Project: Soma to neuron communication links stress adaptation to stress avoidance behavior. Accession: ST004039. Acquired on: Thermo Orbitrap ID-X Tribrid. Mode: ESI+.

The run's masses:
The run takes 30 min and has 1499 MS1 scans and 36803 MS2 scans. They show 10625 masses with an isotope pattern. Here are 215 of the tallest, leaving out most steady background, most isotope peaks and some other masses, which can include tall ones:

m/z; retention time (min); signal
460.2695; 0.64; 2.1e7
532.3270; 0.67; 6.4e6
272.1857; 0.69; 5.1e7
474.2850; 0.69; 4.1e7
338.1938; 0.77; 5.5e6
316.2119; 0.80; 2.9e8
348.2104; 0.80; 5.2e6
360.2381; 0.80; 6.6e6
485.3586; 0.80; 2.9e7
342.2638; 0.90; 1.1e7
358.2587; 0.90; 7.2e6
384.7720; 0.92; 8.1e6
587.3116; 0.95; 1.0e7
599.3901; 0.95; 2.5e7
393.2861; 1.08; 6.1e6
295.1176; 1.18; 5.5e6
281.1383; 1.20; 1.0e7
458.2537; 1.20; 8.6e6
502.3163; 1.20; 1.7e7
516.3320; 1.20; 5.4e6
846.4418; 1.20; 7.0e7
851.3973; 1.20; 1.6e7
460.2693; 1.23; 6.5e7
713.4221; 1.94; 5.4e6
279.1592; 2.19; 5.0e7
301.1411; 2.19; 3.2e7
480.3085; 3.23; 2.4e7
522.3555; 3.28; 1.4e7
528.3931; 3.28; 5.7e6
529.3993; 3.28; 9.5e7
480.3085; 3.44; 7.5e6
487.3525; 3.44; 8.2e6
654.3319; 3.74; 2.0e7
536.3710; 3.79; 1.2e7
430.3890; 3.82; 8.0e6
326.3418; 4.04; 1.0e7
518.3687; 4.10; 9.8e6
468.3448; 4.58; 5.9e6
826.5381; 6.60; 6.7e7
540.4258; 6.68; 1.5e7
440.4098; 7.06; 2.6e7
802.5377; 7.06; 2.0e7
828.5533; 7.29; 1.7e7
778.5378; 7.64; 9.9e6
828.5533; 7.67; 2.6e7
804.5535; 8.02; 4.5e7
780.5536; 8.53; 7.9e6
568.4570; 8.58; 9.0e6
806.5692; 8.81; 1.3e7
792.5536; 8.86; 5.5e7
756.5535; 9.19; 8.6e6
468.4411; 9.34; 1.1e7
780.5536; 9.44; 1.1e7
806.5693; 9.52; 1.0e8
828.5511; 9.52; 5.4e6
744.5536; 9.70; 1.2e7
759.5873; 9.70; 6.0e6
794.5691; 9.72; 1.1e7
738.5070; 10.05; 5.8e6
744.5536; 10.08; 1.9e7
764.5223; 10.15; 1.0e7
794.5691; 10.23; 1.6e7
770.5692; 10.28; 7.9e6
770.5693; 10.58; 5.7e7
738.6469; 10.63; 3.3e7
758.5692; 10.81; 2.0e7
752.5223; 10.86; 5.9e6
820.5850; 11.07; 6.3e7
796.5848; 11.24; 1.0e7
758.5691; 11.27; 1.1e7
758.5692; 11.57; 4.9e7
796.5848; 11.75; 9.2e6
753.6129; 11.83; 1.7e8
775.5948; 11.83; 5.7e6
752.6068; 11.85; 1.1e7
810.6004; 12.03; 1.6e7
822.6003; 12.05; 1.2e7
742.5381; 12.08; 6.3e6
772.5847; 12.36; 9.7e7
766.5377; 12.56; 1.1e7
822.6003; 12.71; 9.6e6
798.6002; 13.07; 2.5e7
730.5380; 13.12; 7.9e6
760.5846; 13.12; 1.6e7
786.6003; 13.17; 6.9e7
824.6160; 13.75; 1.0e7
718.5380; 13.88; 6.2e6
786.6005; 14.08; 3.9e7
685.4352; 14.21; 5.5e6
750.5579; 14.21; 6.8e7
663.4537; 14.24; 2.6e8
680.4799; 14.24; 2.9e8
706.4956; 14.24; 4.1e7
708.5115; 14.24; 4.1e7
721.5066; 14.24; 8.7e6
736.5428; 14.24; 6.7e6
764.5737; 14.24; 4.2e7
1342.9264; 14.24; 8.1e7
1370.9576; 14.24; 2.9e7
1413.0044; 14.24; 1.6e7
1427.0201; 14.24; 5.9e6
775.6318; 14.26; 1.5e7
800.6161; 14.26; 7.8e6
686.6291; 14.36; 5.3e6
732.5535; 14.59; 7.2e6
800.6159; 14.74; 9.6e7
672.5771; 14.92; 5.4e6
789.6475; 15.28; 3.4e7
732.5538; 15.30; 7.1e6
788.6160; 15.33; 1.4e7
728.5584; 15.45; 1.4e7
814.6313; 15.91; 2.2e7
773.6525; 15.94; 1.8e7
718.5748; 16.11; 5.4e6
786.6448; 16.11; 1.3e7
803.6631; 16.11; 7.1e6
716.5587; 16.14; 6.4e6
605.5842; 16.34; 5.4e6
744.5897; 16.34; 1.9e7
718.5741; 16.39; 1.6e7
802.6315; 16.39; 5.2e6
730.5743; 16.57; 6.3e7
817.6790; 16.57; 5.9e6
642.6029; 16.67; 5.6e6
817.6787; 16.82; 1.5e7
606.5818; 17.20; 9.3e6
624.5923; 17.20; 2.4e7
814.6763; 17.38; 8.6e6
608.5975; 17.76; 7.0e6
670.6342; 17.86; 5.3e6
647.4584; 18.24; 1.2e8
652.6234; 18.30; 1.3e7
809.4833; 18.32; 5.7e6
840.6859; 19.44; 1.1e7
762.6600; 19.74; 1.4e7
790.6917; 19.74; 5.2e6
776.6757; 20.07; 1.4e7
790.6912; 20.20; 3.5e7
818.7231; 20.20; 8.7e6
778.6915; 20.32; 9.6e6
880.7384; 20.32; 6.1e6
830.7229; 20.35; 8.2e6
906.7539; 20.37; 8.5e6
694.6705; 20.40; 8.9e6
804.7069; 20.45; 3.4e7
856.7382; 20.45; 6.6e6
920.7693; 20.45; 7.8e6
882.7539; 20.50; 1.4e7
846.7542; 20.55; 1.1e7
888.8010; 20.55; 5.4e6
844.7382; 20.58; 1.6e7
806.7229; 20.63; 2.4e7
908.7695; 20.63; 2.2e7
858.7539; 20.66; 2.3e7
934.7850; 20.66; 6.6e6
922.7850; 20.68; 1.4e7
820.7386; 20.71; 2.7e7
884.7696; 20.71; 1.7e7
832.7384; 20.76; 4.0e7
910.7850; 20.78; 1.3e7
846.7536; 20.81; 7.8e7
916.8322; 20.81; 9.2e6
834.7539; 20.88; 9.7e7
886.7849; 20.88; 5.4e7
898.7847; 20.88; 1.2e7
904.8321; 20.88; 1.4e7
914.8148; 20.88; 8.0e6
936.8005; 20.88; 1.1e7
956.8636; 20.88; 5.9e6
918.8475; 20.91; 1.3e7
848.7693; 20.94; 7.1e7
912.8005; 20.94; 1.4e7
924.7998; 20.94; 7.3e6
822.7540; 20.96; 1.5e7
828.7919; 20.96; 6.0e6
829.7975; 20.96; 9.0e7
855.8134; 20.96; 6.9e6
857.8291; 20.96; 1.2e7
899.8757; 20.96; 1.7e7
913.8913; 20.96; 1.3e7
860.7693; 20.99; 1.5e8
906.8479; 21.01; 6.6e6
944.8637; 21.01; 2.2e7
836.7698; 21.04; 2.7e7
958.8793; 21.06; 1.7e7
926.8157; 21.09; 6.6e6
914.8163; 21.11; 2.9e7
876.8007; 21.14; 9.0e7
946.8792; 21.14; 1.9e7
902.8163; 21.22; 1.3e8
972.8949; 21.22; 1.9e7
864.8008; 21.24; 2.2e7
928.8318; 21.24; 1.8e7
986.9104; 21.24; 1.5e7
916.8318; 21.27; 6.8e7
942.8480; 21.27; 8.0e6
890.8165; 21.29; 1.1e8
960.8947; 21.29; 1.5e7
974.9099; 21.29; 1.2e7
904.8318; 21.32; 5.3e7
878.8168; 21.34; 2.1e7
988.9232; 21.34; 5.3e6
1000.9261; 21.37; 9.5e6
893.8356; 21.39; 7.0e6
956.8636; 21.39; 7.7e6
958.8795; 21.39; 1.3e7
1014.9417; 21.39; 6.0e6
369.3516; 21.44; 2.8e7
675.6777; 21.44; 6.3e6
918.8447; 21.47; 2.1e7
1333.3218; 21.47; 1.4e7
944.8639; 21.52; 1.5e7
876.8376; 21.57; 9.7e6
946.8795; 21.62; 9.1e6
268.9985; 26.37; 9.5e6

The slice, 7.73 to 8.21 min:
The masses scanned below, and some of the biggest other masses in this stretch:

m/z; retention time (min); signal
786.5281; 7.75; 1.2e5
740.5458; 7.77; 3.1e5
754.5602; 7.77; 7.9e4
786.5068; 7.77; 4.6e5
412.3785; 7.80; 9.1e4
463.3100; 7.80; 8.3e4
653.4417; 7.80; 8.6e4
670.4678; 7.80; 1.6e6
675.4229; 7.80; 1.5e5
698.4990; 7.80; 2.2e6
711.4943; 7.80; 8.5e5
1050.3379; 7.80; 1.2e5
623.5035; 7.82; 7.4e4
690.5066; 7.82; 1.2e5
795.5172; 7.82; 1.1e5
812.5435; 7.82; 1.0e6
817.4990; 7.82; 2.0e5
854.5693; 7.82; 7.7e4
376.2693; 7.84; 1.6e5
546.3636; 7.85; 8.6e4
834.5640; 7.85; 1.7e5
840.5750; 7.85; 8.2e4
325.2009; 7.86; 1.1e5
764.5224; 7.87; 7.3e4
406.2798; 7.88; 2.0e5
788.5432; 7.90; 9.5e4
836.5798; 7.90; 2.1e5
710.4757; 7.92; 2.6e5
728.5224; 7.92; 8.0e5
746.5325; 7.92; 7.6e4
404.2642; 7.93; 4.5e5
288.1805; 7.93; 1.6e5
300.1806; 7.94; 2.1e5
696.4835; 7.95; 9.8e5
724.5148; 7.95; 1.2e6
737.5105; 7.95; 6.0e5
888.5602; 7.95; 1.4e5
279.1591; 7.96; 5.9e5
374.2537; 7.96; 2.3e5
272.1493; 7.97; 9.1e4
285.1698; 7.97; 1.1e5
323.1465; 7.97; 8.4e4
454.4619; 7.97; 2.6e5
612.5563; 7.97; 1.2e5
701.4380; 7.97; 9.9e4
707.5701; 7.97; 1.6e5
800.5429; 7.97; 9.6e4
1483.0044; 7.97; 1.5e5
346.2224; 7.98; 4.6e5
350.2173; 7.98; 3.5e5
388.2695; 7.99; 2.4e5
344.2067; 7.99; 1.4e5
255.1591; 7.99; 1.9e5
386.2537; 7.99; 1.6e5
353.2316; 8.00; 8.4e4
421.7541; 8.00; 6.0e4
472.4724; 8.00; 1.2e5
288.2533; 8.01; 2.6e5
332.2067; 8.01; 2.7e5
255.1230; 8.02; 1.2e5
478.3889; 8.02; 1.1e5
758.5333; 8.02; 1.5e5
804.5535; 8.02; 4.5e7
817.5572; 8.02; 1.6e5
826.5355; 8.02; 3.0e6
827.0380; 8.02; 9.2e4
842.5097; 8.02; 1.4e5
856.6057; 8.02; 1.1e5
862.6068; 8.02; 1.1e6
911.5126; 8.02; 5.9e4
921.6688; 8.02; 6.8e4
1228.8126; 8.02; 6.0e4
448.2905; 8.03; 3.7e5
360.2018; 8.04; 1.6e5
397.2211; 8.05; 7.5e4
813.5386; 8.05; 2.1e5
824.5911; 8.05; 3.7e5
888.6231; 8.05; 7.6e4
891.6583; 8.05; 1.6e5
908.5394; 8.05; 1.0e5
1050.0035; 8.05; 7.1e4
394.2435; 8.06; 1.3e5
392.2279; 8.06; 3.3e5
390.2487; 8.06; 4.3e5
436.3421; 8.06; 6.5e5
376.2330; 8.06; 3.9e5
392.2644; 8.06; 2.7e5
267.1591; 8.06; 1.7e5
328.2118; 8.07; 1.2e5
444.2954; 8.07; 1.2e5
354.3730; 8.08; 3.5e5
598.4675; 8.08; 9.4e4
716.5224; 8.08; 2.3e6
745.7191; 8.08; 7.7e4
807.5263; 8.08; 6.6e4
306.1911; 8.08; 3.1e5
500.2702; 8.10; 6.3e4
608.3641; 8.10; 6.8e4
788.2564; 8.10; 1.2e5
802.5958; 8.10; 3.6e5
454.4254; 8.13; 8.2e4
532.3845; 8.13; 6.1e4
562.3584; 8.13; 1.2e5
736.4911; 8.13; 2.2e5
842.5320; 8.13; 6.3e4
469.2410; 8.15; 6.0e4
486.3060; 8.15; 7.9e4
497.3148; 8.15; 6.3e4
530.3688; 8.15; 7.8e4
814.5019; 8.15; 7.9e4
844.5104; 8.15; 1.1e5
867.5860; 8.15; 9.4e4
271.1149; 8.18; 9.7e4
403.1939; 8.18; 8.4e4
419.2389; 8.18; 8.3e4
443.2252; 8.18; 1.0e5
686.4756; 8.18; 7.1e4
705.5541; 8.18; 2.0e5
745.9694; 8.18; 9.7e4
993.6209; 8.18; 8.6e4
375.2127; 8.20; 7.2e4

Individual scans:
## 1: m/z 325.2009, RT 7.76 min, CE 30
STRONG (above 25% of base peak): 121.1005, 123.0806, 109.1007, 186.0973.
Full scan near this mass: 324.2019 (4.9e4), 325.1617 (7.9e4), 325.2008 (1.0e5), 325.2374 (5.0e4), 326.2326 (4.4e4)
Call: Best ion formula, uncertain: C18H29O5+. The spectrum may be mixed.
Peaks:
- 123.0806 = C8H11O+
- 121.1005 = C9H13+
- 109.1007 = C8H13+

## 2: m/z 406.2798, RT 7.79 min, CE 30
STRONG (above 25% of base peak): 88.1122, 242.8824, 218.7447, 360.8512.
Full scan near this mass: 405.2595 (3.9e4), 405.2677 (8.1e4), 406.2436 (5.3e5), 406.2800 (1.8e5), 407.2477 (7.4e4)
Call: Best ion formula, uncertain: C20H40NO7+. Another ion of the same compound would help confirm this. Some main peaks are unassigned, so the spectrum may be mixed. The spectrum may be mixed.

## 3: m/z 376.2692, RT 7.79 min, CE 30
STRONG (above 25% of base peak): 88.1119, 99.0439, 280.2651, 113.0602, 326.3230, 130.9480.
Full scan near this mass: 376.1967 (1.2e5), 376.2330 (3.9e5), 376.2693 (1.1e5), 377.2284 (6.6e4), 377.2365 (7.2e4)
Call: Best ion formula, uncertain: C19H38NO6+. A better scan would help confirm this. The spectrum may be mixed.
Peaks:
- 113.0602 = C6H9O2+
- 99.0439 = C5H7O2+
- 88.1119 = C5H14N+

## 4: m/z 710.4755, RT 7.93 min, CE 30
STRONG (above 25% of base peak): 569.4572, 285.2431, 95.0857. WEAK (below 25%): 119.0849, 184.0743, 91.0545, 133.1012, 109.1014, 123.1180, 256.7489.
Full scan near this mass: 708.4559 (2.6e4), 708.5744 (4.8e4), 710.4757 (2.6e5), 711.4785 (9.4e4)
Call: Composition C39H69NO8P+; not identified further. Likely class: Glycerophospholipids.
Peaks:
- 569.4572 = C37H61O4+ (loss of C2H8NO4P)
- 133.1012 = C10H13+
- 119.0849 = C9H11+
- 109.1014 = C8H13+
- 95.0857 = C7H11+
- 91.0545 = C7H7+

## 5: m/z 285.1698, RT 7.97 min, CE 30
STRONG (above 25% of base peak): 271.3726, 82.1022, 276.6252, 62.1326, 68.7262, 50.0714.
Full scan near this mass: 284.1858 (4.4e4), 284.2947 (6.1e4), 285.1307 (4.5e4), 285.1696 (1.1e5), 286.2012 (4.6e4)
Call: Best ion formula, uncertain: C15H25O5+. Another ion of the same compound would help confirm this. Some main peaks are unassigned, so the spectrum may be mixed.

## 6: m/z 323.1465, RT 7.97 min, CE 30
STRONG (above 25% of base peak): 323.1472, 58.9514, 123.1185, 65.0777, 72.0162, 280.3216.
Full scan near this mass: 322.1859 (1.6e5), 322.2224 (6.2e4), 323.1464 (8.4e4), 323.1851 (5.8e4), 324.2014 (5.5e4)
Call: Best ion formula, uncertain: C15H24NaO6+. Another ion of the same compound would help confirm this. Some main peaks are unassigned, so the spectrum may be mixed. The spectrum may be mixed.

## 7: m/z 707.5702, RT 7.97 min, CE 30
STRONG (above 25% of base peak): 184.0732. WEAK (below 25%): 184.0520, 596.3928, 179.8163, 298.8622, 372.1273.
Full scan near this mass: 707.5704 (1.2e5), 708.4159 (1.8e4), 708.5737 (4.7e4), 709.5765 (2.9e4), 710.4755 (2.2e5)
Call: A weak lead: LPC 30:1 or its isomer PC O-30:1, C38H76NO7P, [M+NH4]+.
Peaks:
- 184.0732 = C5H15NO4P+

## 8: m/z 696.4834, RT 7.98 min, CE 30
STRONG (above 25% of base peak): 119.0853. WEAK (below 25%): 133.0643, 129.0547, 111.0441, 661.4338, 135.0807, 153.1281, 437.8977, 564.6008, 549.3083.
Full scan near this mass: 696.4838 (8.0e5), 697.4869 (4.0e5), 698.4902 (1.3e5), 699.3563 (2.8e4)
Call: Formula candidates: C42H66NO7+ 0.78. Under C42H66NO7+: fragments: 133.0643 C9H9O+, 129.0547 C6H9O3+, 119.0853 C9H11+.

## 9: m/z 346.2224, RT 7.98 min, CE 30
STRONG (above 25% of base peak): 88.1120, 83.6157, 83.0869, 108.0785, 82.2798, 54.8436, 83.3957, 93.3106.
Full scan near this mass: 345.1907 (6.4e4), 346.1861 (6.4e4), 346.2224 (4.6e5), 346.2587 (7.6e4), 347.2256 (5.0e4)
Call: Best ion formula, uncertain: C17H32NO6+. A better scan would help confirm this. Some main peaks are unassigned, so the spectrum may be mixed.

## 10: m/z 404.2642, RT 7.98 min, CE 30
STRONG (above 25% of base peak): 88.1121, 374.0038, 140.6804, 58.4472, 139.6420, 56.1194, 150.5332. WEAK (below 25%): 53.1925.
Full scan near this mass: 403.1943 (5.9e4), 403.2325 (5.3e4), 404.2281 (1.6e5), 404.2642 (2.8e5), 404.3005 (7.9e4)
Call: Best ion formula, uncertain: C20H38NO7+. A better scan would help confirm this. Some main peaks are unassigned, so the spectrum may be mixed.

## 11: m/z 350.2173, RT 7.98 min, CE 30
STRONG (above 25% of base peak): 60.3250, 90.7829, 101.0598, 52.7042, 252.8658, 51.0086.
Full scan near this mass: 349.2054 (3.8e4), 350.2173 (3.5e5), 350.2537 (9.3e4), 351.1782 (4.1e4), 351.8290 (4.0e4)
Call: Best ion formula, uncertain: C16H32NO7+. Another ion of the same compound would help confirm this. Some main peaks are unassigned, so the spectrum may be mixed.

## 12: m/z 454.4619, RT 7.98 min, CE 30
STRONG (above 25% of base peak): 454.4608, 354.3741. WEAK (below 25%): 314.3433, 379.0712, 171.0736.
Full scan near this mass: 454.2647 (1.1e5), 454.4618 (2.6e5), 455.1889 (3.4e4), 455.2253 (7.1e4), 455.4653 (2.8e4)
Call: Best ion formula, uncertain: C29H60NO2+.

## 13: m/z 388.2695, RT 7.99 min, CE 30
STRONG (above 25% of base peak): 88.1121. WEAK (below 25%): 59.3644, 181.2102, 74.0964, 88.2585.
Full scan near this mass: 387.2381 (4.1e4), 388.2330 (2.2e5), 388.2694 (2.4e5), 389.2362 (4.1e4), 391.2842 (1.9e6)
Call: Best ion formula, uncertain: C20H38NO6+. A better scan would help confirm this. The spectrum may be mixed.
Peaks:
- 88.1121 = C5H14N+
- 74.0964 = C4H12N+

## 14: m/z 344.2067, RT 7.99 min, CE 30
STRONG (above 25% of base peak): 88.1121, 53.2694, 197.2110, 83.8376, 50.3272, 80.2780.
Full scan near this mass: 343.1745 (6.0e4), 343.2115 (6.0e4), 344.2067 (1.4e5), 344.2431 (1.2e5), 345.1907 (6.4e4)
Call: Best ion formula, uncertain: C17H30NO6+. Another ion of the same compound would help confirm this. Some main peaks are unassigned, so the spectrum may be mixed. The spectrum may be mixed.

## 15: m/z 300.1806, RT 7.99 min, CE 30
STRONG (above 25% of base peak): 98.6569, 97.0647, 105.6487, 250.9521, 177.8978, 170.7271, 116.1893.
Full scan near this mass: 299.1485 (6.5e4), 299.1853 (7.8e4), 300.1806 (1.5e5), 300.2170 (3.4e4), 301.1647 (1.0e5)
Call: Best ion formula, uncertain: C15H26NO5+. Some main peaks are unassigned, so the spectrum may be mixed.

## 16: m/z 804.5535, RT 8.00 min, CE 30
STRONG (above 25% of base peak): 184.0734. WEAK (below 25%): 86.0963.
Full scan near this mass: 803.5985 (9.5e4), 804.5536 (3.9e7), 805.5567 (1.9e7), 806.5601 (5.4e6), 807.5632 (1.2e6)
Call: [M+H]+ of PC 38:7, C46H78NO8P.
Peaks:
- 184.0734 = C5H15NO4P+

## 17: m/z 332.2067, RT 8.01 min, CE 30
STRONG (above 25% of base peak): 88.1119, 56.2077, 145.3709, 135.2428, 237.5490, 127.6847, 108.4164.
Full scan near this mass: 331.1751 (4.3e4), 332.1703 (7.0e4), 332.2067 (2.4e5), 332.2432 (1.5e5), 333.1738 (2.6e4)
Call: Best ion formula, uncertain: C16H30NO6+. A better scan would help confirm this. Some main peaks are unassigned, so the spectrum may be mixed.

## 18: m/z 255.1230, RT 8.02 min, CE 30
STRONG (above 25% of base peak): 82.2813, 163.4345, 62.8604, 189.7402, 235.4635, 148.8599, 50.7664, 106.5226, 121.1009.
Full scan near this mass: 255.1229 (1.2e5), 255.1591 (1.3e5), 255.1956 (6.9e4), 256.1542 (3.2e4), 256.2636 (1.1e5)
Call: Best ion formula, uncertain: C13H19O5+. A better scan would help confirm this. Some main peaks are unassigned, so the spectrum may be mixed. The spectrum may be mixed.

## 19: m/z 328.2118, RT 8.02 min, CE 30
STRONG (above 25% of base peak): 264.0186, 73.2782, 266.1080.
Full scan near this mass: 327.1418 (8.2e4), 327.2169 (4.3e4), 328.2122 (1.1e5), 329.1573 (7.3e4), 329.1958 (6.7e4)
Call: Best ion formula, uncertain: C17H30NO5+. A better scan would help confirm this. Some main peaks are unassigned, so the spectrum may be mixed. The spectrum may be mixed.

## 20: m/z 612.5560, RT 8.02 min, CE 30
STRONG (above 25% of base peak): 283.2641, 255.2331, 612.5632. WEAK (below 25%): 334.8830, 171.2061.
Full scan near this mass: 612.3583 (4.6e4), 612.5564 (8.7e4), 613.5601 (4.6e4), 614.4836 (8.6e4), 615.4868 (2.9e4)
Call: Best ion formula, uncertain: C37H74NO5+.

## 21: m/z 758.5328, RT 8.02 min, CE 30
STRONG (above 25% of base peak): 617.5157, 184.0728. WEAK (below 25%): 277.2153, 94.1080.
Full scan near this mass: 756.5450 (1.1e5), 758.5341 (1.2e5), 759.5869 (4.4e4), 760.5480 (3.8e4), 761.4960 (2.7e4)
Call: Best ion formula, uncertain: C41H77NO9P+.

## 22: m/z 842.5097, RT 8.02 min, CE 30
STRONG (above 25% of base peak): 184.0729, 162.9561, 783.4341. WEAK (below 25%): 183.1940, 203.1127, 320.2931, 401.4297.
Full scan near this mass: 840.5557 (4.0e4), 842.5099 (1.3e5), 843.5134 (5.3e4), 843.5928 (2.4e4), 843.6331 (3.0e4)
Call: Elutes with scan 16, and together they fit one molecule, C46H78NO8P, as [M+H]+ there and [M+K]+ here. Likely the lipid PC 38:7 (C46H78NO8P, [M+K]+). Another ion of the same compound would help confirm this.
Peaks:
- 783.4341 = C43H69KO8P+ (loss of C3H9N)
- 162.9561 = C2H5KO4P+

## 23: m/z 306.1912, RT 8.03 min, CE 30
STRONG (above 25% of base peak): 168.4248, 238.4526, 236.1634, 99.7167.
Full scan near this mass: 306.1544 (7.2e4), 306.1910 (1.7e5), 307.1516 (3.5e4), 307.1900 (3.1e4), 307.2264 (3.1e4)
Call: Composition C14H28NO6+; not identified further. A better scan would help confirm this. Some main peaks are unassigned, so the spectrum may be mixed.

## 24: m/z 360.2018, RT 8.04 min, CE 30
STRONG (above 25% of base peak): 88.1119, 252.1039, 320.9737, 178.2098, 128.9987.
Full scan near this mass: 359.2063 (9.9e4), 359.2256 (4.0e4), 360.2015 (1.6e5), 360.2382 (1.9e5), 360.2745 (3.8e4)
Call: Best ion formula, uncertain: C17H30NO7+. Another ion of the same compound would help confirm this. Some main peaks are unassigned, so the spectrum may be mixed. The spectrum may be mixed.

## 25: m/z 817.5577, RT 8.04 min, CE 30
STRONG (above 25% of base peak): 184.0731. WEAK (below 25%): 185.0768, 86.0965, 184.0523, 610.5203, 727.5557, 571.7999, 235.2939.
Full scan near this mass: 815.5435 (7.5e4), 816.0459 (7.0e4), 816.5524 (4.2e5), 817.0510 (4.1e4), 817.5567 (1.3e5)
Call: Best ion formula, uncertain: C47H79NO8P+.

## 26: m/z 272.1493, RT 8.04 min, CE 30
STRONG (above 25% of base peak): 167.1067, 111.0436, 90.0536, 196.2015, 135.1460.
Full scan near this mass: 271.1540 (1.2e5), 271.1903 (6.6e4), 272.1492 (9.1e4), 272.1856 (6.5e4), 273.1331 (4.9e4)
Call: Composition C13H22NO5+; not identified further. A better scan would help confirm this.
Peaks:
- 167.1067 = C10H15O2+ (loss of C3H7NO3)
- 111.0436 = C6H7O2+ (loss of C7H15NO3)

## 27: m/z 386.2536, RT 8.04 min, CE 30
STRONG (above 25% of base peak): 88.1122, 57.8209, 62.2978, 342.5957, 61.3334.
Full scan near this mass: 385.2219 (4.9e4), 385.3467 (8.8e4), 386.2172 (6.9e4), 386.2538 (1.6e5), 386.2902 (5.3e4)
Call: Best ion formula, uncertain: C20H36NO6+. A better scan would help confirm this. Some main peaks are unassigned, so the spectrum may be mixed. The spectrum may be mixed.

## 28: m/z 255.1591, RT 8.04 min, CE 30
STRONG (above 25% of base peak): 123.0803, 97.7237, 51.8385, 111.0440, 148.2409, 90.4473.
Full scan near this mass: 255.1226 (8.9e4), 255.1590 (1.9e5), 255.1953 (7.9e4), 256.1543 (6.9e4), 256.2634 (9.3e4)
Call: Best ion formula, uncertain: C14H23O4+. A better scan would help confirm this. Some main peaks are unassigned, so the spectrum may be mixed.

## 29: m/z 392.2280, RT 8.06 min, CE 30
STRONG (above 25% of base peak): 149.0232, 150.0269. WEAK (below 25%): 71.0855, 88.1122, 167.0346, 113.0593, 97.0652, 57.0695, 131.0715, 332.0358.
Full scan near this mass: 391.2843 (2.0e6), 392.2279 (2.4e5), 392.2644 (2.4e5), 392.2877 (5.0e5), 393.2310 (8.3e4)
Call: Best ion formula, uncertain: C18H34NO8+. The call may need more than this one scan. The spectrum may be mixed.
Peaks:
- 167.0346 = C8H7O4+
- 149.0232 = C8H5O3+
- 113.0593 = C6H9O2+
- 97.0652 = C6H9O+
- 71.0855 = C5H11+
- 57.0695 = C4H9+

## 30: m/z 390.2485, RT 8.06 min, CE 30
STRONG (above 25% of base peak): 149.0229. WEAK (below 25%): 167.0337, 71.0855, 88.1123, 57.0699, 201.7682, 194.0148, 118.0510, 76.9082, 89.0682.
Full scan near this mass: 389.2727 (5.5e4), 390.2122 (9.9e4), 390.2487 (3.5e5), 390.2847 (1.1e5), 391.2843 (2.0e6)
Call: By mass alone: 88.1123 C5H14N+, 71.0855 C5H11+, 57.0699 C4H9+.

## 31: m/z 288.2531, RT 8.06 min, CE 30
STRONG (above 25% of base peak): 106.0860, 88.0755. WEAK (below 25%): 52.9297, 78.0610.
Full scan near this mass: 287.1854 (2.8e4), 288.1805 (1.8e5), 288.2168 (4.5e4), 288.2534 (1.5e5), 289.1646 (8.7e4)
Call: [M+H]+ of C16H33NO3; a weak lead is Lauryl diethanolamide, CCCCCCCCCCCC(=O)N(CCO)CCO or something close to it. Likely class: Fatty Acyls. The spectrum may be mixed.
Peaks:
- 106.0860 = C4H12NO2+ (loss of C12H22O)
- 88.0755 = C4H10NO+
Candidates for C16H33NO3 [M+H]+, with the chance of each:
- Lauryl diethanolamide, CCCCCCCCCCCC(=O)N(CCO)CCO: 0.32
- something else: 0.68

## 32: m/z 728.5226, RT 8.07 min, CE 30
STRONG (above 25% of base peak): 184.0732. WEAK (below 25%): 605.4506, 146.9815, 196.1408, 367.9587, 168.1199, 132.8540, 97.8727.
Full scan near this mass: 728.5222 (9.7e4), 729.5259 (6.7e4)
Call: Ion C40H75NO8P+, likely [M+H]+ of C40H74NO8P; structure open. Likely class: Glycerophospholipids.
Peaks:
- 184.0732 = C5H15NO4P+

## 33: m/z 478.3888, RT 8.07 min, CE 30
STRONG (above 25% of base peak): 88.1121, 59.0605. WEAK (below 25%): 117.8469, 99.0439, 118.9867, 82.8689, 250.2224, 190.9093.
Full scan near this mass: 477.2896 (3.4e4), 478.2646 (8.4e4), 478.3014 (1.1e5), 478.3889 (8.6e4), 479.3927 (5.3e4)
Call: Best ion formula, uncertain: C29H52NO4+. A better scan would help confirm this. The spectrum may be mixed.
Peaks:
- 99.0439 = C5H7O2+
- 88.1121 = C5H14N+

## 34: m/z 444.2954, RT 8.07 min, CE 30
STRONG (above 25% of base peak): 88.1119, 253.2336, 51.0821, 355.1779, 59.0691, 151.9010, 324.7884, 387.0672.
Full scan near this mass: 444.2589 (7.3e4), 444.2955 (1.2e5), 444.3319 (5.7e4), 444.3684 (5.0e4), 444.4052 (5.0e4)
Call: Best ion formula, uncertain: C23H42NO7+. A better scan would help confirm this. Some main peaks are unassigned, so the spectrum may be mixed. The spectrum may be mixed.

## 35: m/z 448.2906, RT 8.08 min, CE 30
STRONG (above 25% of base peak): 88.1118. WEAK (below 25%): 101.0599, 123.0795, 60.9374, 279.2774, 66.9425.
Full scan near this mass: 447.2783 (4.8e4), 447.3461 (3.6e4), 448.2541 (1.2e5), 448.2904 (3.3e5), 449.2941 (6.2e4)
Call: By mass alone: 101.0599 C5H9O2+, 88.1118 C5H14N+. Formula candidates: C22H42NO8+ 0.46.

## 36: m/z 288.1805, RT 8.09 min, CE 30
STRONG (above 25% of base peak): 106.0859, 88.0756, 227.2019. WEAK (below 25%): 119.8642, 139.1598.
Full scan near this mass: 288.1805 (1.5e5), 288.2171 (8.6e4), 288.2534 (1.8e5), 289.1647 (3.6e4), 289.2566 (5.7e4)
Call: Composition C14H26NO5+; not identified further. A better scan would help confirm this. The spectrum may be mixed.
Peaks:
- 106.0859 = C4H12NO2+ (loss of C10H14O3)
- 88.0756 = C4H10NO+

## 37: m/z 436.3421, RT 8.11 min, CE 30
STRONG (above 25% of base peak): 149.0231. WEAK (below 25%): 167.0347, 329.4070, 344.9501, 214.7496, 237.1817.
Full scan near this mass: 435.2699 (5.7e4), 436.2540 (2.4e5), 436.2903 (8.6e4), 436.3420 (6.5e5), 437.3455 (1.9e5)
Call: Best ion formula, uncertain: C26H46NO4+.
Peaks:
- 149.0231 = C8H5O3+
Candidates for C26H42O4 [M+NH4]+, with the chance of each:
- Dinonyl phthalate, CCCCCCCCCOC(=O)c1ccccc1C(=O)OCCCCCCCCC: 0.12
- 2-octadecoxycarbonylbenzoic acid, CCCCCCCCCCCCCCCCCCOC(=O)c1ccccc1C(=O)O: 0.03
- something else: 0.85

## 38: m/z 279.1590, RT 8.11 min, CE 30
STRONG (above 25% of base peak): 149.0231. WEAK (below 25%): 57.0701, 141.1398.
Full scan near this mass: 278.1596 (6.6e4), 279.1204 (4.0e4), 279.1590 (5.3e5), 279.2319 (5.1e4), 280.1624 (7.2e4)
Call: [M+H]+ of C16H22O4; a weak lead is Dibutyl phthalate, CCCCOC(=O)c1ccccc1C(=O)OCCCC or something close to it. Likely class: Benzene and substituted derivatives.
Peaks:
- 149.0231 = C8H5O3+ (loss of C8H18O)
Candidates for C16H22O4 [M+H]+, with the chance of each:
- Dibutyl phthalate, CCCCOC(=O)c1ccccc1C(=O)OCCCC: 0.32
- Diisobutyl phthalate, CC(C)COC(=O)c1ccccc1C(=O)OCC(C)C: 0.08
- Octyl hydrogen phthalate, CCCCCCCCOC(=O)c1ccccc1C(=O)O: 0.06
- something else: 0.54

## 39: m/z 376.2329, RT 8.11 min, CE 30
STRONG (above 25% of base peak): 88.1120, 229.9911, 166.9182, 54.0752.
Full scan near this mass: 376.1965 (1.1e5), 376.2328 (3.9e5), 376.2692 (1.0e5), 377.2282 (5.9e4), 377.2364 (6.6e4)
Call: Best ion formula, uncertain: C18H34NO7+. A better scan would help confirm this. Some main peaks are unassigned, so the spectrum may be mixed.

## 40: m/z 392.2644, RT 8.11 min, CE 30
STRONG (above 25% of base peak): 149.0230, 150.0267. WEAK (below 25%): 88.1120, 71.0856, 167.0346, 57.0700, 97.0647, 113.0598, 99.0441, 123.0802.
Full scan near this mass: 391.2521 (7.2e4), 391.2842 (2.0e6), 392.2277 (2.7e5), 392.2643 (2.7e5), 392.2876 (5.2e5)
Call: Best ion formula, uncertain: C19H38NO7+. Another ion of the same compound would help confirm this. The spectrum may be mixed.
Peaks:
- 149.0230 = C8H5O3+
- 123.0802 = C8H11O+
- 113.0598 = C6H9O2+
- 99.0441 = C5H7O2+
- 97.0647 = C6H9O+
- 88.1120 = C5H14N+
- 71.0856 = C5H11+
- 57.0700 = C4H9+

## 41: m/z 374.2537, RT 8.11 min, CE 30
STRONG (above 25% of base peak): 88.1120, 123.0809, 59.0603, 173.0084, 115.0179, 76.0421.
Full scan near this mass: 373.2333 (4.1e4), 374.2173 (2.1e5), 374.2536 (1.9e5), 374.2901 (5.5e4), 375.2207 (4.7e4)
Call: Best ion formula, uncertain: C19H36NO6+. A better scan would help confirm this. The spectrum may be mixed.
Peaks:
- 173.0084 = C6H5O6+
- 123.0809 = C8H11O+
- 88.1120 = C5H14N+

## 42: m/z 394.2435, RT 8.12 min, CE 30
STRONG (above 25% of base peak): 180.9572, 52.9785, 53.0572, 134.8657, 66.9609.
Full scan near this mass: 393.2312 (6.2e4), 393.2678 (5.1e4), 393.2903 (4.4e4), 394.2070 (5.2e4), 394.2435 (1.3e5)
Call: Best ion formula, uncertain: C18H36NO8+. Another ion of the same compound would help confirm this. Some main peaks are unassigned, so the spectrum may be mixed. The spectrum may be mixed.

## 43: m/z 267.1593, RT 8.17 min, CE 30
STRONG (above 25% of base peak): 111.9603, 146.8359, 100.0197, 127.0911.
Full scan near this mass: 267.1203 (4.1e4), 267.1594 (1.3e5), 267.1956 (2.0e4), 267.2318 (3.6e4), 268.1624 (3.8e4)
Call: Composition C15H23O4+; not identified further. A better scan would help confirm this. Some main peaks are unassigned, so the spectrum may be mixed.

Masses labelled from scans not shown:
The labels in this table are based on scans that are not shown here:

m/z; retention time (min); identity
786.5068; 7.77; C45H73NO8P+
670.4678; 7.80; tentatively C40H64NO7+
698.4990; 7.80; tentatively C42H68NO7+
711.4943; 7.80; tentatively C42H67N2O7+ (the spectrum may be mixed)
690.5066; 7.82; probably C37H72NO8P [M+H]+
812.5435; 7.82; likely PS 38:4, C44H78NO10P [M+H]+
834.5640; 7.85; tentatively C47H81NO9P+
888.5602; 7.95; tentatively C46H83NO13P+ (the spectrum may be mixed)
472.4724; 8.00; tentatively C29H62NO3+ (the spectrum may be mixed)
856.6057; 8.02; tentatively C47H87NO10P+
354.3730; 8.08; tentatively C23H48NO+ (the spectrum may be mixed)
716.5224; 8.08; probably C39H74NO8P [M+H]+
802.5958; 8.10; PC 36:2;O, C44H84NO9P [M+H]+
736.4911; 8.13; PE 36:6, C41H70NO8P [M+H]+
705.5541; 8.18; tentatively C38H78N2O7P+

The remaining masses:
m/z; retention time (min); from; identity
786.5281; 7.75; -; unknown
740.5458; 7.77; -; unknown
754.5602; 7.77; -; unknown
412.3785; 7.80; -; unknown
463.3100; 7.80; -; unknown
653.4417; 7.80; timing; probably [M+H]+ of the molecule that gives 670.4678 (tentatively C40H60O7)
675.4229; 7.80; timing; probably [M+Na]+ of the molecule that gives 670.4678 (tentatively C40H60O7)
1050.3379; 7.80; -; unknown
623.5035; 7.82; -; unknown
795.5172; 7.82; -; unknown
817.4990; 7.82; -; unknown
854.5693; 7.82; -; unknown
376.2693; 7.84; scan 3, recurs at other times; tentatively C19H38NO6+ (the spectrum may be mixed) (perhaps background, or a peak's tail)
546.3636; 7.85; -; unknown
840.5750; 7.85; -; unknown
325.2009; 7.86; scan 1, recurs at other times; tentatively C18H29O5+ (the spectrum may be mixed) (perhaps background, or a peak's tail)
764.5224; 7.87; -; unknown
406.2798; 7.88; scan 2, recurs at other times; tentatively C20H40NO7+ (the spectrum may be mixed) (perhaps background, or a peak's tail)
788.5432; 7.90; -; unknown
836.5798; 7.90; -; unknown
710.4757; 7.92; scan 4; C39H69NO8P+
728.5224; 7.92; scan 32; probably C40H74NO8P [M+H]+
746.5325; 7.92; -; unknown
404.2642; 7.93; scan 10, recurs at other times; tentatively C20H38NO7+ (the spectrum may be mixed) (perhaps background, or a peak's tail)
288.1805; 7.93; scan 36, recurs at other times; probably C14H26NO5+ (the spectrum may be mixed) (perhaps background, or a peak's tail)
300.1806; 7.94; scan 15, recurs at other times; tentatively C15H26NO5+ (the spectrum may be mixed) (perhaps background, or a peak's tail)
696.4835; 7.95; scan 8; unknown
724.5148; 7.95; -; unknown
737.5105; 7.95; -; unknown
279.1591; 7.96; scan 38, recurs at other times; tentatively Dibutyl phthalate or an isomer, C16H22O4 [M+H]+, usually a lab contaminant (perhaps background, or a peak's tail)
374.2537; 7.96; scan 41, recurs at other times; tentatively C19H36NO6+ (the spectrum may be mixed) (perhaps background, or a peak's tail)
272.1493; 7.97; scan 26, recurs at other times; probably C13H22NO5+ (perhaps background, or a peak's tail)
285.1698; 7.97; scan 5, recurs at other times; tentatively C15H25O5+ (the spectrum may be mixed) (perhaps background, or a peak's tail)
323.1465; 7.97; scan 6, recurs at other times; tentatively C15H24NaO6+ (the spectrum may be mixed) (perhaps background, or a peak's tail)
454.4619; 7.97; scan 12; tentatively C29H60NO2+
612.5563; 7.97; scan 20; tentatively C37H74NO5+
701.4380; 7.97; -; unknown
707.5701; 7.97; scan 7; tentatively LPC 30:1 or its isomer PC O-30:1, C38H76NO7P [M+NH4]+
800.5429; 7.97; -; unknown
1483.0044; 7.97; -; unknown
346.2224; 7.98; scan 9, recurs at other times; tentatively C17H32NO6+ (the spectrum may be mixed) (perhaps background, or a peak's tail)
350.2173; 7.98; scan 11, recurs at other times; tentatively C16H32NO7+ (the spectrum may be mixed) (perhaps background, or a peak's tail)
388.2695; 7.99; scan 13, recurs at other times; tentatively C20H38NO6+ (the spectrum may be mixed) (perhaps background, or a peak's tail)
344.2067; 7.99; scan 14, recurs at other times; tentatively C17H30NO6+ (the spectrum may be mixed) (perhaps background, or a peak's tail)
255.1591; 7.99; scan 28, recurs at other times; tentatively C14H23O4+ (the spectrum may be mixed) (perhaps background, or a peak's tail)
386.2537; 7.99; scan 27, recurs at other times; tentatively C20H36NO6+ (the spectrum may be mixed) (perhaps background, or a peak's tail)
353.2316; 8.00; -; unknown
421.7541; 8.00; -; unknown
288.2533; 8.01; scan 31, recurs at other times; tentatively Lauryl diethanolamide or an isomer, C16H33NO3 [M+H]+ (the spectrum may be mixed), usually a lab contaminant (perhaps background, or a peak's tail)
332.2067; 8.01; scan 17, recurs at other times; tentatively C16H30NO6+ (the spectrum may be mixed) (perhaps background, or a peak's tail)
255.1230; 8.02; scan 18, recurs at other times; tentatively C13H19O5+ (the spectrum may be mixed) (perhaps background, or a peak's tail)
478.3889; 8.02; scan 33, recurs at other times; tentatively C29H52NO4+ (the spectrum may be mixed) (perhaps background, or a peak's tail)
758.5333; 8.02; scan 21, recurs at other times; tentatively C41H77NO9P+ (perhaps background, or a peak's tail)
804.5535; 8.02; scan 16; PC 38:7, C46H78NO8P [M+H]+
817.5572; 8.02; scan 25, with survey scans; probably an isotope peak of 816.5529
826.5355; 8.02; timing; probably [M+Na]+ of the molecule that gives 804.5535 (PC 38:7)
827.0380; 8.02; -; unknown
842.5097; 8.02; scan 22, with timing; probably [M+K]+ of the molecule that gives 804.5535 (PC 38:7)
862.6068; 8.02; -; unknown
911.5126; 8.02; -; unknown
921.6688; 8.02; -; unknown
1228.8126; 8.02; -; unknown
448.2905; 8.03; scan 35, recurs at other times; unknown (perhaps background, or a peak's tail)
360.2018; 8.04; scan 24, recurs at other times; tentatively C17H30NO7+ (the spectrum may be mixed) (perhaps background, or a peak's tail)
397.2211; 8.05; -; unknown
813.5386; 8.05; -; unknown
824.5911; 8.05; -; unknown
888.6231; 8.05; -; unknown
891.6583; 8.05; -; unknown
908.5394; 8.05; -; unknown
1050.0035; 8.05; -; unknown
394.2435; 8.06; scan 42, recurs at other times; tentatively C18H36NO8+ (the spectrum may be mixed) (perhaps background, or a peak's tail)
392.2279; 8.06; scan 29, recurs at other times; tentatively C18H34NO8+ (the spectrum may be mixed) (perhaps background, or a peak's tail)
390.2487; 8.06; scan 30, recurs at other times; unknown (perhaps background, or a peak's tail)
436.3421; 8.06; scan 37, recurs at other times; tentatively C26H46NO4+ (perhaps background, or a peak's tail)
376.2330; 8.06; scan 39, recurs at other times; tentatively C18H34NO7+ (the spectrum may be mixed) (perhaps background, or a peak's tail)
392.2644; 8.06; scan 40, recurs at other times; tentatively C19H38NO7+ (the spectrum may be mixed) (perhaps background, or a peak's tail)
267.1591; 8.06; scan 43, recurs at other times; probably C15H23O4+ (the spectrum may be mixed) (perhaps background, or a peak's tail)
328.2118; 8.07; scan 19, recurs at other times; tentatively C17H30NO5+ (the spectrum may be mixed) (perhaps background, or a peak's tail)
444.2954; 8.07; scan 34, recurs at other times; tentatively C23H42NO7+ (the spectrum may be mixed) (perhaps background, or a peak's tail)
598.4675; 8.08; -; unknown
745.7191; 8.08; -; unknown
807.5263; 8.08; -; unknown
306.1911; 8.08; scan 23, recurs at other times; probably C14H28NO6+ (the spectrum may be mixed) (perhaps background, or a peak's tail)
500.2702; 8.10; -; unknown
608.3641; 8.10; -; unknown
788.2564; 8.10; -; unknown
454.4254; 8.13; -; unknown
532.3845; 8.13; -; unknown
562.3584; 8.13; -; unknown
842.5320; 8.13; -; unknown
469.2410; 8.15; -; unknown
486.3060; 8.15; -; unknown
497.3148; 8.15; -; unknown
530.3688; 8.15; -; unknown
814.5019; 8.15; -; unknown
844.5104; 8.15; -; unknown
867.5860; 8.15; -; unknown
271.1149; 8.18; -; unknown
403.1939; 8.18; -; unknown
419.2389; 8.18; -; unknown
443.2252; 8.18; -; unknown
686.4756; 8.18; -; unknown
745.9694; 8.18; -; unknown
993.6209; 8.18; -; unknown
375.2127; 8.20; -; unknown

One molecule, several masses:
- At 7.80 min, 3 masses probably come from one molecule, C40H60O7: 670.4678 [M+NH4]+, 653.4417 [M+H]+ and 675.4229 [M+Na]+.
- At 8.02 min, 3 masses probably come from one molecule, PC 38:7 (C46H78NO8P): 804.5535 [M+H]+, 826.5355 [M+Na]+ and 842.5097 [M+K]+.